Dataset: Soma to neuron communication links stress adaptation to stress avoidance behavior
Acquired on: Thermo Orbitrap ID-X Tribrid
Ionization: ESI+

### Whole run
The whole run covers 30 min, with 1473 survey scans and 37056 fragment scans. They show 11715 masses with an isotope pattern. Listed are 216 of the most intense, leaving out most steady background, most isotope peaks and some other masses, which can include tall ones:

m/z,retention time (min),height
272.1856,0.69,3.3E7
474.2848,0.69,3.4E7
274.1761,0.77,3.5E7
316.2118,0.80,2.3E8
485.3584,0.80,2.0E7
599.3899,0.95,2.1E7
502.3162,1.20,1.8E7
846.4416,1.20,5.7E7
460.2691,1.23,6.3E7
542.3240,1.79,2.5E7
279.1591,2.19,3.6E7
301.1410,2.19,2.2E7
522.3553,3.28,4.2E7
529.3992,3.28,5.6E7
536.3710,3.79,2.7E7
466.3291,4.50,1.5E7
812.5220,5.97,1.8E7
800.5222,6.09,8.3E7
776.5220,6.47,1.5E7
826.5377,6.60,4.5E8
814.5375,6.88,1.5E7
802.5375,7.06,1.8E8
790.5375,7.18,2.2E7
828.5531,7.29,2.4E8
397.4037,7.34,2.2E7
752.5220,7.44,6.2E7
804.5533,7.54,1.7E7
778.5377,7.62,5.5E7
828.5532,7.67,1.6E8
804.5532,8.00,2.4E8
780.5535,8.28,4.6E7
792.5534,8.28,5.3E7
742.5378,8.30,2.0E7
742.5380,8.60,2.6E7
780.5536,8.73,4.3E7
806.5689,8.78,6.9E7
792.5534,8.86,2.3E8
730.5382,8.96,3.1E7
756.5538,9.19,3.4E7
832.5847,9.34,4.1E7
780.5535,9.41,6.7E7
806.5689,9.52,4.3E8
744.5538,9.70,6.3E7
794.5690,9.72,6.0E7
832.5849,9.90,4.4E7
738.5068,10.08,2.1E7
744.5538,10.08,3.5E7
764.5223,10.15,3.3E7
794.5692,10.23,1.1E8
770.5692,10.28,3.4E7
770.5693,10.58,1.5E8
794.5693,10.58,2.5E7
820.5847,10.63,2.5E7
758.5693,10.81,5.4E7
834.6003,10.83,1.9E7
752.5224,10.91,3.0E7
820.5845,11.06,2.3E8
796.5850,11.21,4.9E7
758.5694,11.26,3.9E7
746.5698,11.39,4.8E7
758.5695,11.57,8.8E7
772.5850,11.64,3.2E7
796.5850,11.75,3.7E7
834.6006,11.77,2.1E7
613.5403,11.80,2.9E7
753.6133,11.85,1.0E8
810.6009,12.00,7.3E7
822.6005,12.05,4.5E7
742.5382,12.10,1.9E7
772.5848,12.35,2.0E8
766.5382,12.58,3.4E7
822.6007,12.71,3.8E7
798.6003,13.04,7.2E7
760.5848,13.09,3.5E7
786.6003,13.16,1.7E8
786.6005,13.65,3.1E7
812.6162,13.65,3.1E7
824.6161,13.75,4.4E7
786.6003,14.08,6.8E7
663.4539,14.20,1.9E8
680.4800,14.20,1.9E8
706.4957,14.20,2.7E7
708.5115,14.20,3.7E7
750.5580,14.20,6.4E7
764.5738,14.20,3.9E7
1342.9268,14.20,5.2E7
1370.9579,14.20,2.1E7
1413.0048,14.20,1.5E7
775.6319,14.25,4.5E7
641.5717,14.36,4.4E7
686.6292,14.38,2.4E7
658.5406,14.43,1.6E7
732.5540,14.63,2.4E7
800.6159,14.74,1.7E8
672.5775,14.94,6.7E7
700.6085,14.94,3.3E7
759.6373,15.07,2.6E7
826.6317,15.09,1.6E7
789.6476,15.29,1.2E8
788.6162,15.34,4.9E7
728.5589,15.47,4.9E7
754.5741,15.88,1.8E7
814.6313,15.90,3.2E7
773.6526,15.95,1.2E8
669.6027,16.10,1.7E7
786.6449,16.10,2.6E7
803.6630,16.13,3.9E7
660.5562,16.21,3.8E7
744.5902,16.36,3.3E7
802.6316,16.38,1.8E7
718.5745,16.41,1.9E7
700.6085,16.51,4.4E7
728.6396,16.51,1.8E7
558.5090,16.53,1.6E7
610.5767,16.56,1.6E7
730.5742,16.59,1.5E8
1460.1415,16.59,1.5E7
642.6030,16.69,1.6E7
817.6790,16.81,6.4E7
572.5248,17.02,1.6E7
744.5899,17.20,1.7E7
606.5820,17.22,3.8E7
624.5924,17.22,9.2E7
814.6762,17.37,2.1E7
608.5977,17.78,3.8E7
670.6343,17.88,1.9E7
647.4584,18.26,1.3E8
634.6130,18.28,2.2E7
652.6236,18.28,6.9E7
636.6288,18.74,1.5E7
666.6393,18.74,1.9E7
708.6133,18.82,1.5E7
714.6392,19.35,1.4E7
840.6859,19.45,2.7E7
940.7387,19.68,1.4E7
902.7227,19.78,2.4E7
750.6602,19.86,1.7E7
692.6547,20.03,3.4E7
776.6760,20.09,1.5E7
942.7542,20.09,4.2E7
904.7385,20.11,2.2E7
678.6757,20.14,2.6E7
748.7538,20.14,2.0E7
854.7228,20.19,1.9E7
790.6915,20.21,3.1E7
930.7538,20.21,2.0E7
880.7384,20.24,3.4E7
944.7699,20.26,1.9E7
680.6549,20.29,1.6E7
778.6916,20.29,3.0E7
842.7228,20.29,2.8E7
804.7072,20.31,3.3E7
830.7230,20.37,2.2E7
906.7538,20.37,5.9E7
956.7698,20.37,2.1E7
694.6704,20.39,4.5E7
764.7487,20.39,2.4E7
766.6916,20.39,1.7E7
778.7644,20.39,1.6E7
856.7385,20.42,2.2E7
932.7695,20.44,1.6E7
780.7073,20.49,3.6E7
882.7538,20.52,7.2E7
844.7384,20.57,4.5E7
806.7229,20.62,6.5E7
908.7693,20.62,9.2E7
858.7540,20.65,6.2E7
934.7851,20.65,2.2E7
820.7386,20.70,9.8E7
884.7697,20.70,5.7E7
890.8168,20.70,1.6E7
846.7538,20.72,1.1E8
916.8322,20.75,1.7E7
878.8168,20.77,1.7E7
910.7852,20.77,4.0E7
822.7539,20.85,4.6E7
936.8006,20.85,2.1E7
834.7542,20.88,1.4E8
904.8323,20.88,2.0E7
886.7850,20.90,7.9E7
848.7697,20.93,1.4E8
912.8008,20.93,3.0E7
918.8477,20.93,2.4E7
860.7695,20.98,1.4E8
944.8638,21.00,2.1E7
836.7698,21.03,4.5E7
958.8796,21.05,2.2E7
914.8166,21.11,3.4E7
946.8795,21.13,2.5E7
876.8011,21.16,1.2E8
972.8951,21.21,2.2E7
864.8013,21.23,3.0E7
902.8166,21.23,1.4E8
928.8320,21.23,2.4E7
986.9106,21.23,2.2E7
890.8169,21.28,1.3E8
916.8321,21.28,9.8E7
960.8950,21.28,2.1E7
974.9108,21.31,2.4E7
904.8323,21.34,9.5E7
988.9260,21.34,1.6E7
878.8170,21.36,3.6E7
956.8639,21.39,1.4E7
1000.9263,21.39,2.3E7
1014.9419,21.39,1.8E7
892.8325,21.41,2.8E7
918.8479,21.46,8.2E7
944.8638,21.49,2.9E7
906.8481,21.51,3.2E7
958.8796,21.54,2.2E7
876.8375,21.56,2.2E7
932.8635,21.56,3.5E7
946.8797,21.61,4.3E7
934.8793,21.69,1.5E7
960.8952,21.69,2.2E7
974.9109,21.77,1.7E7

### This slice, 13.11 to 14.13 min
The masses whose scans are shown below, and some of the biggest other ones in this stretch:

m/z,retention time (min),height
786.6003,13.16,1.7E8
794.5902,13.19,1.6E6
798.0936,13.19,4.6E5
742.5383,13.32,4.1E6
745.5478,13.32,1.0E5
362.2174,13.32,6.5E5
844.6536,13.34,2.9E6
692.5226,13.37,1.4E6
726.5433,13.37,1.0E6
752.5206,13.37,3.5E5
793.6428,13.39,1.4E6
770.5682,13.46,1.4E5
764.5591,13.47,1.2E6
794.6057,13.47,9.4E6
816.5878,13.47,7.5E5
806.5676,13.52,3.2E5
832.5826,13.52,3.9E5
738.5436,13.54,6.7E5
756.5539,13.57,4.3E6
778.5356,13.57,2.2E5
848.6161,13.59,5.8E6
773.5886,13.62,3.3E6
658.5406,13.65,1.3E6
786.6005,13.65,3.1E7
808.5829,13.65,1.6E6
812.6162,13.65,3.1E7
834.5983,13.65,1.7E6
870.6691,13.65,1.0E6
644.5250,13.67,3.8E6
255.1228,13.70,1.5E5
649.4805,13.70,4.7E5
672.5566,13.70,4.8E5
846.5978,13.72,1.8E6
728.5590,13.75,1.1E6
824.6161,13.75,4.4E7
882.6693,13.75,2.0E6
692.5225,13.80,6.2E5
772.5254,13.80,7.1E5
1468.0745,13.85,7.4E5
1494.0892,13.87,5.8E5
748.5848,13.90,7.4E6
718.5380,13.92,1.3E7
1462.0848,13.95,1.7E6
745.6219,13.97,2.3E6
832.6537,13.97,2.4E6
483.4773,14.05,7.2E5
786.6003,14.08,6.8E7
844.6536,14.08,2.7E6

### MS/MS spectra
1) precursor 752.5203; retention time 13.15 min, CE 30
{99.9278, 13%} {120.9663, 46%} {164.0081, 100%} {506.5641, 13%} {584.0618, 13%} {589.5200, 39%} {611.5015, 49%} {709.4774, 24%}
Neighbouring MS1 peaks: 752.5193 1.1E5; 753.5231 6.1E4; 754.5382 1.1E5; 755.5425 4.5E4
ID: Likely formula C40H76NO8P ([M+Na]+, ion C40H76NNaO8P+). Confidence 0.95. Likely class: Glycerophospholipids.
Assigned peaks: 709.4774 C38H71NaO8P+ (C2H5N lost); 506.5641 C35H72N+; 164.0081 C2H8NNaO4P+

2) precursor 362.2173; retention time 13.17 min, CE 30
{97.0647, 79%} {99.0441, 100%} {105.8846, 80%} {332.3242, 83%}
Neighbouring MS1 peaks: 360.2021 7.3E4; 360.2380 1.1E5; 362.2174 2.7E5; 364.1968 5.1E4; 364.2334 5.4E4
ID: Ion formula probably C17H32NO7+. Confidence 0.53.
Ranked candidates for C17H28O7 [M+NH4]+: [6-oxo-6-(2-prop-2-enoyloxyethoxy)hexyl] 6-hydroxyhexanoate, C=CC(=O)OCCOC(=O)CCCCCOC(=O)CCCCCO, p=34%; none of these, p=66%
Assigned peaks: 99.0441 C5H7O2+; 97.0647 C6H9O+

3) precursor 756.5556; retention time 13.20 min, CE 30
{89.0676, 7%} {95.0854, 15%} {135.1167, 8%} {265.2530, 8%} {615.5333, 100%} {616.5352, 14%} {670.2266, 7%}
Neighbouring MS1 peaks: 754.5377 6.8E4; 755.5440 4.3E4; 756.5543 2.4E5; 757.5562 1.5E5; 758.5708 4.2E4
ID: phosphatidylethanolamine; PE 37:3; C42H78NO8P; [M+H]+.
Assigned peaks: 615.5333 C40H71O4+ (C2H8NO4P lost); 265.2530 C18H33O+; 135.1167 C10H15+; 95.0854 C7H11+

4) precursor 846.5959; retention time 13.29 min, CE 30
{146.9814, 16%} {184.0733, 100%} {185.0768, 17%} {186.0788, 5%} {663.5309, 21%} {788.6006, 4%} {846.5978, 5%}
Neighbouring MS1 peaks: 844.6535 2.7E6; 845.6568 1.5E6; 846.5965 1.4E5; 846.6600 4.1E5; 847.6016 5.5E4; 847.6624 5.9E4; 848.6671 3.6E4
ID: Composition C47H86NNaO8P+; not identified further. Confidence 0.93. Likely class: Glycerophospholipids. This scan alone may not settle the call. The spectrum may be mixed.
Assigned peaks: 846.5978 C47H86NNaO8P+ (precursor); 146.9814 C2H5NaO4P+

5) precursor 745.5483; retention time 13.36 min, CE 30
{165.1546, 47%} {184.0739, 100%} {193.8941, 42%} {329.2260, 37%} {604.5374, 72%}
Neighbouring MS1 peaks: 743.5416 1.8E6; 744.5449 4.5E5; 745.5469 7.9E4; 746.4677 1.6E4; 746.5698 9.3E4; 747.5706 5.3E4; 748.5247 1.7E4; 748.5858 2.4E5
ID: Probably PC 32:3, C40H74NO8P, as [M+NH4]+.

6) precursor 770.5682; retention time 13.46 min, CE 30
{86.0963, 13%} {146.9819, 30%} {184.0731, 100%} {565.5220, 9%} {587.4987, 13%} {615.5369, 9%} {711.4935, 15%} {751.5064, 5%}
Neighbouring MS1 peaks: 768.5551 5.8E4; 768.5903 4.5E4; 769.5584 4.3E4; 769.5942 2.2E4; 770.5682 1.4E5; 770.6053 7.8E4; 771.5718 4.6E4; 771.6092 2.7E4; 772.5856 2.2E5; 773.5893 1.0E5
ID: Ion formula probably C41H82NNaO8P+. This ion alone may not settle the call. Confidence 0.82.
Assigned peaks: 711.4935 C38H73NaO8P+ (C3H9N lost); 587.4987 C36H68NaO4+ (C5H14NO4P lost); 146.9819 C2H5NaO4P+; 86.0963 C5H12N+

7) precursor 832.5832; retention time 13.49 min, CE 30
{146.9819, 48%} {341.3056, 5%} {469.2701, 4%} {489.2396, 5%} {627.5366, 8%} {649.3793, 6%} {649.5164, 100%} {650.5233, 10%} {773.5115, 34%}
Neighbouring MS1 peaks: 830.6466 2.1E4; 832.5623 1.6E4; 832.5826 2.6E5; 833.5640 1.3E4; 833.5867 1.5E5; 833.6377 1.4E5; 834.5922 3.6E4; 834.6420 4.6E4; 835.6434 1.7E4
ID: Composition C46H84NNaO8P+; not identified further. Confidence 0.91. Likely class: Glycerophospholipids.
Assigned peaks: 650.5233 C37H74NNaO4P+ (C9H10O4 lost); 469.2701 C25H42O6P+; 146.9819 C2H5NaO4P+

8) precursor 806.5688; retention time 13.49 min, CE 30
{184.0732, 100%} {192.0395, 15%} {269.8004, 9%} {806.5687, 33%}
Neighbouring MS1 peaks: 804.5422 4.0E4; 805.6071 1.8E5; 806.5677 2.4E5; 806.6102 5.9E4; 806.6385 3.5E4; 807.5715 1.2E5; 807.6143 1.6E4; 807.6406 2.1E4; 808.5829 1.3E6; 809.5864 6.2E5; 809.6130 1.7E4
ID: Composition C44H82NNaO8P+; not identified further. Confidence 0.92. Likely class: Glycerophospholipids. This ion alone may not settle the call.
Assigned peaks: 806.5687 C44H82NNaO8P+ (precursor); 192.0395 C4H12NNaO4P+

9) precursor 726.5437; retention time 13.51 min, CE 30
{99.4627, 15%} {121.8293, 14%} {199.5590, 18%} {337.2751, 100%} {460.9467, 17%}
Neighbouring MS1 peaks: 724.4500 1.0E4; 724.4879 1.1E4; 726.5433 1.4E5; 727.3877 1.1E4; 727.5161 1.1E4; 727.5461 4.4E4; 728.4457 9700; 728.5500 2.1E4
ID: Composition C41H77NO7P+; not identified further. Confidence 0.97. Likely class: Glycerophospholipids. This scan alone may not settle the call.
Assigned peaks: 337.2751 C24H35N+•

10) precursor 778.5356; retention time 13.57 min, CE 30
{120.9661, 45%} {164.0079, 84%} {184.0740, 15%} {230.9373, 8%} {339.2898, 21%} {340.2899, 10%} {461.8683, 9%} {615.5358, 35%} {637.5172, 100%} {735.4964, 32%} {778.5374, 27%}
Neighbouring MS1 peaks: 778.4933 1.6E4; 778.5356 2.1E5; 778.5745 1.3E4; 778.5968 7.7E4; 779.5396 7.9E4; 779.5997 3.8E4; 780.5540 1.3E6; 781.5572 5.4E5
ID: Composition C42H78NNaO8P+; not identified further. Confidence 0.94.
Assigned peaks: 778.5374 C42H78NNaO8P+ (precursor); 339.2898 C21H39O3+; 164.0079 C2H8NNaO4P+

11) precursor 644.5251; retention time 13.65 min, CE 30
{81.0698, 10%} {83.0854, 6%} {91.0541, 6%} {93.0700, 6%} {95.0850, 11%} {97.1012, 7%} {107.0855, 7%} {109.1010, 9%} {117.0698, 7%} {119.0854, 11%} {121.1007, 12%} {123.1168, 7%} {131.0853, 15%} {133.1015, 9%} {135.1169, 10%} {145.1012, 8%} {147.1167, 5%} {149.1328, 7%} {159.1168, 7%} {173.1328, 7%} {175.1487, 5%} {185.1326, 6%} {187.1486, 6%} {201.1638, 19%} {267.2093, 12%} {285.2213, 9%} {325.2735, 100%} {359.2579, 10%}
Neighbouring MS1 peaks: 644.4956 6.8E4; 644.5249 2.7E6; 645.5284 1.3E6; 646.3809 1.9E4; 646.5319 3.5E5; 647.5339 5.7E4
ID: Likely formula C40H66O5 ([M+NH4]+, ion C40H70NO5+). Confidence 1.00. Likely class: Glycerolipids.
Assigned peaks: 359.2579 C23H35O3+; 325.2735 C20H37O3+; 285.2213 C20H29O+; 267.2093 C20H27+; 201.1638 C15H21+; 187.1486 C14H19+; 185.1326 C14H17+; 175.1487 C13H19+; 173.1328 C13H17+; 159.1168 C12H15+; 149.1328 C11H17+; 147.1167 C11H15+; 145.1012 C11H13+; 135.1169 C10H15+; 133.1015 C10H13+; 131.0853 C10H11+; 123.1168 C9H15+; 121.1007 C9H13+; 119.0854 C9H11+; 117.0698 C9H9+; 109.1010 C8H13+; 107.0855 C8H11+; 97.1012 C7H13+; 95.0850 C7H11+; 93.0700 C7H9+; 91.0541 C7H7+; 83.0854 C6H11+; 81.0698 C6H9+

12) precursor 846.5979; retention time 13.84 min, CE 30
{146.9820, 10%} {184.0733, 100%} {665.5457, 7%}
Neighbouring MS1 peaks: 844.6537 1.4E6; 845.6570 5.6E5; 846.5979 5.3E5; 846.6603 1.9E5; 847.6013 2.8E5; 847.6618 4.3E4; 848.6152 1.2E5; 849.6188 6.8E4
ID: Composition C47H86NNaO8P+; not identified further. Confidence 0.94. Likely class: Glycerophospholipids. This scan alone may not settle the call.
Assigned peaks: 146.9820 C2H5NaO4P+

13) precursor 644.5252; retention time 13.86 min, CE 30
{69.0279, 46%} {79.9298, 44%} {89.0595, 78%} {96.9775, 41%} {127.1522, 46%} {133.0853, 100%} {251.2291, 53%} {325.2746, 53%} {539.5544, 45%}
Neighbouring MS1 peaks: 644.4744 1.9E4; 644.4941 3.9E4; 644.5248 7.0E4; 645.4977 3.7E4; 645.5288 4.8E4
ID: Ion formula probably C40H70NO5+. This scan alone may not settle the call. Much of the strong signal is not assigned to this ion.

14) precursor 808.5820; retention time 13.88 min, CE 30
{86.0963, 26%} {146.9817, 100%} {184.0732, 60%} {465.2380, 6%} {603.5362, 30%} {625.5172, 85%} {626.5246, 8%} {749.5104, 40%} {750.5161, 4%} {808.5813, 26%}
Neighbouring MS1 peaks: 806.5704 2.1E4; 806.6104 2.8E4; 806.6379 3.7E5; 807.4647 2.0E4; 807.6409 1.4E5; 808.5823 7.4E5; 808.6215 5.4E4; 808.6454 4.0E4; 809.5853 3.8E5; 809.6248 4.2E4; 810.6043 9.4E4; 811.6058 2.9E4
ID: Likely formula C44H84NO8P ([M+Na]+, ion C44H84NNaO8P+). Confidence 0.71. Likely class: Glycerophospholipids.
Assigned peaks: 808.5813 C44H84NNaO8P+ (precursor); 603.5362 C42H69NO+•; 465.2380 C23H39NaO6P+; 146.9817 C2H5NaO4P+; 86.0963 C5H12N+

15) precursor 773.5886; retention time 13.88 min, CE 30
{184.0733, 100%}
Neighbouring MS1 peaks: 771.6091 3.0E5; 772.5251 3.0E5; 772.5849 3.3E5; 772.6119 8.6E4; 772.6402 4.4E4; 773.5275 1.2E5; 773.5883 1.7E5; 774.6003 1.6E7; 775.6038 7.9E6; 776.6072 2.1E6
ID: Ion formula probably C43H83NO8P+.

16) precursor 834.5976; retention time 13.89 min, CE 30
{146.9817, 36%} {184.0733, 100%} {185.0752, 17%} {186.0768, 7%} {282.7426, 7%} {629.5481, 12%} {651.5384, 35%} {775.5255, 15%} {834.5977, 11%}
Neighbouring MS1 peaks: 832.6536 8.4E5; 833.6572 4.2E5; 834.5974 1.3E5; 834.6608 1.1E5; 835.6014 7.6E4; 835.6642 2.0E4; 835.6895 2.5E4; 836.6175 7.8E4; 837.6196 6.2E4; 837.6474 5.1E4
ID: Probably PC 40:6, C48H84NO8P, as [M+H]+. This scan alone may not settle the call. Confidence 0.73.
Assigned peaks: 834.5977 C48H85NO8P+ (precursor); 775.5255 C45H76O8P+ (C3H9N lost); 629.5481 C41H73O4+; 184.0733 C5H15NO4P+

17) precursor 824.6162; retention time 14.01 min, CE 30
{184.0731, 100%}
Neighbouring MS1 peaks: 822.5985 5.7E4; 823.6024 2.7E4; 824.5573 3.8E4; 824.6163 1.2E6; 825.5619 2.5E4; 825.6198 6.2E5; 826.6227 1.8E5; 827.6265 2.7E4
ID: Likely formula C47H86NO8P ([M+H]+, ion C47H87NO8P+). Confidence 0.99. Likely class: Glycerophospholipids.
Assigned peaks: 184.0731 C5H15NO4P+

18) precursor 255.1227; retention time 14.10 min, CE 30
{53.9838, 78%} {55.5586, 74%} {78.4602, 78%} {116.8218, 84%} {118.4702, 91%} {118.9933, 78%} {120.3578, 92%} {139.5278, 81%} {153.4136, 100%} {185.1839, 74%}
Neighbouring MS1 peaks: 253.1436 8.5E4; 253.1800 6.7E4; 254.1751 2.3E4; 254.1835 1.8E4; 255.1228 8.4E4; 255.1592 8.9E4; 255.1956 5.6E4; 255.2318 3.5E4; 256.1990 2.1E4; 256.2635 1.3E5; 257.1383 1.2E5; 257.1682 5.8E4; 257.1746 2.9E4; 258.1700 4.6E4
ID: Ion formula probably C13H19O5+. This ion alone may not settle the call. Much of the strong signal is not assigned to this ion. The spectrum may be mixed.

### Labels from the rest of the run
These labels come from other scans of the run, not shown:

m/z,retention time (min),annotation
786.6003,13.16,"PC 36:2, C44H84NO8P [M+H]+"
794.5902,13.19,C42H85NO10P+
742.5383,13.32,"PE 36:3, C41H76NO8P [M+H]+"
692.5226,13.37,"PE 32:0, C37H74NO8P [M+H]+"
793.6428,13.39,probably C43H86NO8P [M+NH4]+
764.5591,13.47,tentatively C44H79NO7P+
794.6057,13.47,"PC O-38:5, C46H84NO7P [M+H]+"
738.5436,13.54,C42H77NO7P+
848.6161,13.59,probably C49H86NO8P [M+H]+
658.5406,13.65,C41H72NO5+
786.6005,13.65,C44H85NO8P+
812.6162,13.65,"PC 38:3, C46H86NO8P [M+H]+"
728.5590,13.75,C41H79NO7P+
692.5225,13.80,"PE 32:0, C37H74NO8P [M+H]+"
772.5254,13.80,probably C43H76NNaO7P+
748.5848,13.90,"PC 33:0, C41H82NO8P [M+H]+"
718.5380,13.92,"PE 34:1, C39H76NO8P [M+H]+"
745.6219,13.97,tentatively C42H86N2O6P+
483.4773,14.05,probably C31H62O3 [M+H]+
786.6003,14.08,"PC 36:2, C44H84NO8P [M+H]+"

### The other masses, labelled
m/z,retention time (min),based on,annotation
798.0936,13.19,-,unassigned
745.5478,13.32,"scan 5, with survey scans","probably an isotope peak of 742.5383, and not the ion that its scan alone suggests"
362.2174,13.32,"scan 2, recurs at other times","tentatively C17H32NO7+ (perhaps background, or a peak's tail)"
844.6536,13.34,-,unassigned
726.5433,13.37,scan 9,probably C41H77NO7P+
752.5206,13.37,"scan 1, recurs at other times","probably C40H76NO8P [M+Na]+ (perhaps background, or a peak's tail)"
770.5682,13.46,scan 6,tentatively C41H82NNaO8P+
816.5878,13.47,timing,probably [M+Na]+ of the molecule that gives 794.6057 (PC O-38:5)
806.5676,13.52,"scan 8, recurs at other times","probably C44H82NNaO8P+ (perhaps background, or a peak's tail)"
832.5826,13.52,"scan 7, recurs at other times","C46H84NNaO8P+ (perhaps background, or a peak's tail)"
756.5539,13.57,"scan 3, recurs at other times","PE 37:3, C42H78NO8P [M+H]+ (perhaps background, or a peak's tail)"
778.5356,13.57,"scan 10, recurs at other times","C42H78NNaO8P+ (perhaps background, or a peak's tail)"
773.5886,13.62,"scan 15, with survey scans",probably an isotope peak of 772.5851
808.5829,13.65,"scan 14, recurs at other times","probably C44H84NO8P [M+Na]+ (perhaps background, or a peak's tail)"
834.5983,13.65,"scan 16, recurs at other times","likely PC 40:6, C48H84NO8P [M+H]+ (perhaps background, or a peak's tail)"
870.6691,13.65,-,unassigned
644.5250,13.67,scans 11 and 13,probably C40H66O5 [M+NH4]+
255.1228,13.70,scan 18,tentatively C13H19O5+ (the spectrum may be mixed)
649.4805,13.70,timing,probably [M+Na]+ of the molecule that gives 644.5250 (C40H66O5)
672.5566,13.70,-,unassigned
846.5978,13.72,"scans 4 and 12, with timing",probably [M+Na]+ of the molecule that gives 824.6161 (C47H86NO8P)
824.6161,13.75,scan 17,probably C47H86NO8P [M+H]+
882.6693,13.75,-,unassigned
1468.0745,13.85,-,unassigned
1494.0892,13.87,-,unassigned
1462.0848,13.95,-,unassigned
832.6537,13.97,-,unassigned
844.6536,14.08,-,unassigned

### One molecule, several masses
- At 13.47 min, 2 masses probably come from one molecule, PC O-38:5 (C46H84NO7P): 794.6057 [M+H]+ and 816.5878 [M+Na]+.
- At 13.67 min, 2 masses probably come from one molecule, C40H66O5: 644.5250 [M+NH4]+ and 649.4805 [M+Na]+.
- At 13.75 min, 2 masses probably come from one molecule, C47H86NO8P: 824.6161 [M+H]+ and 846.5978 [M+Na]+.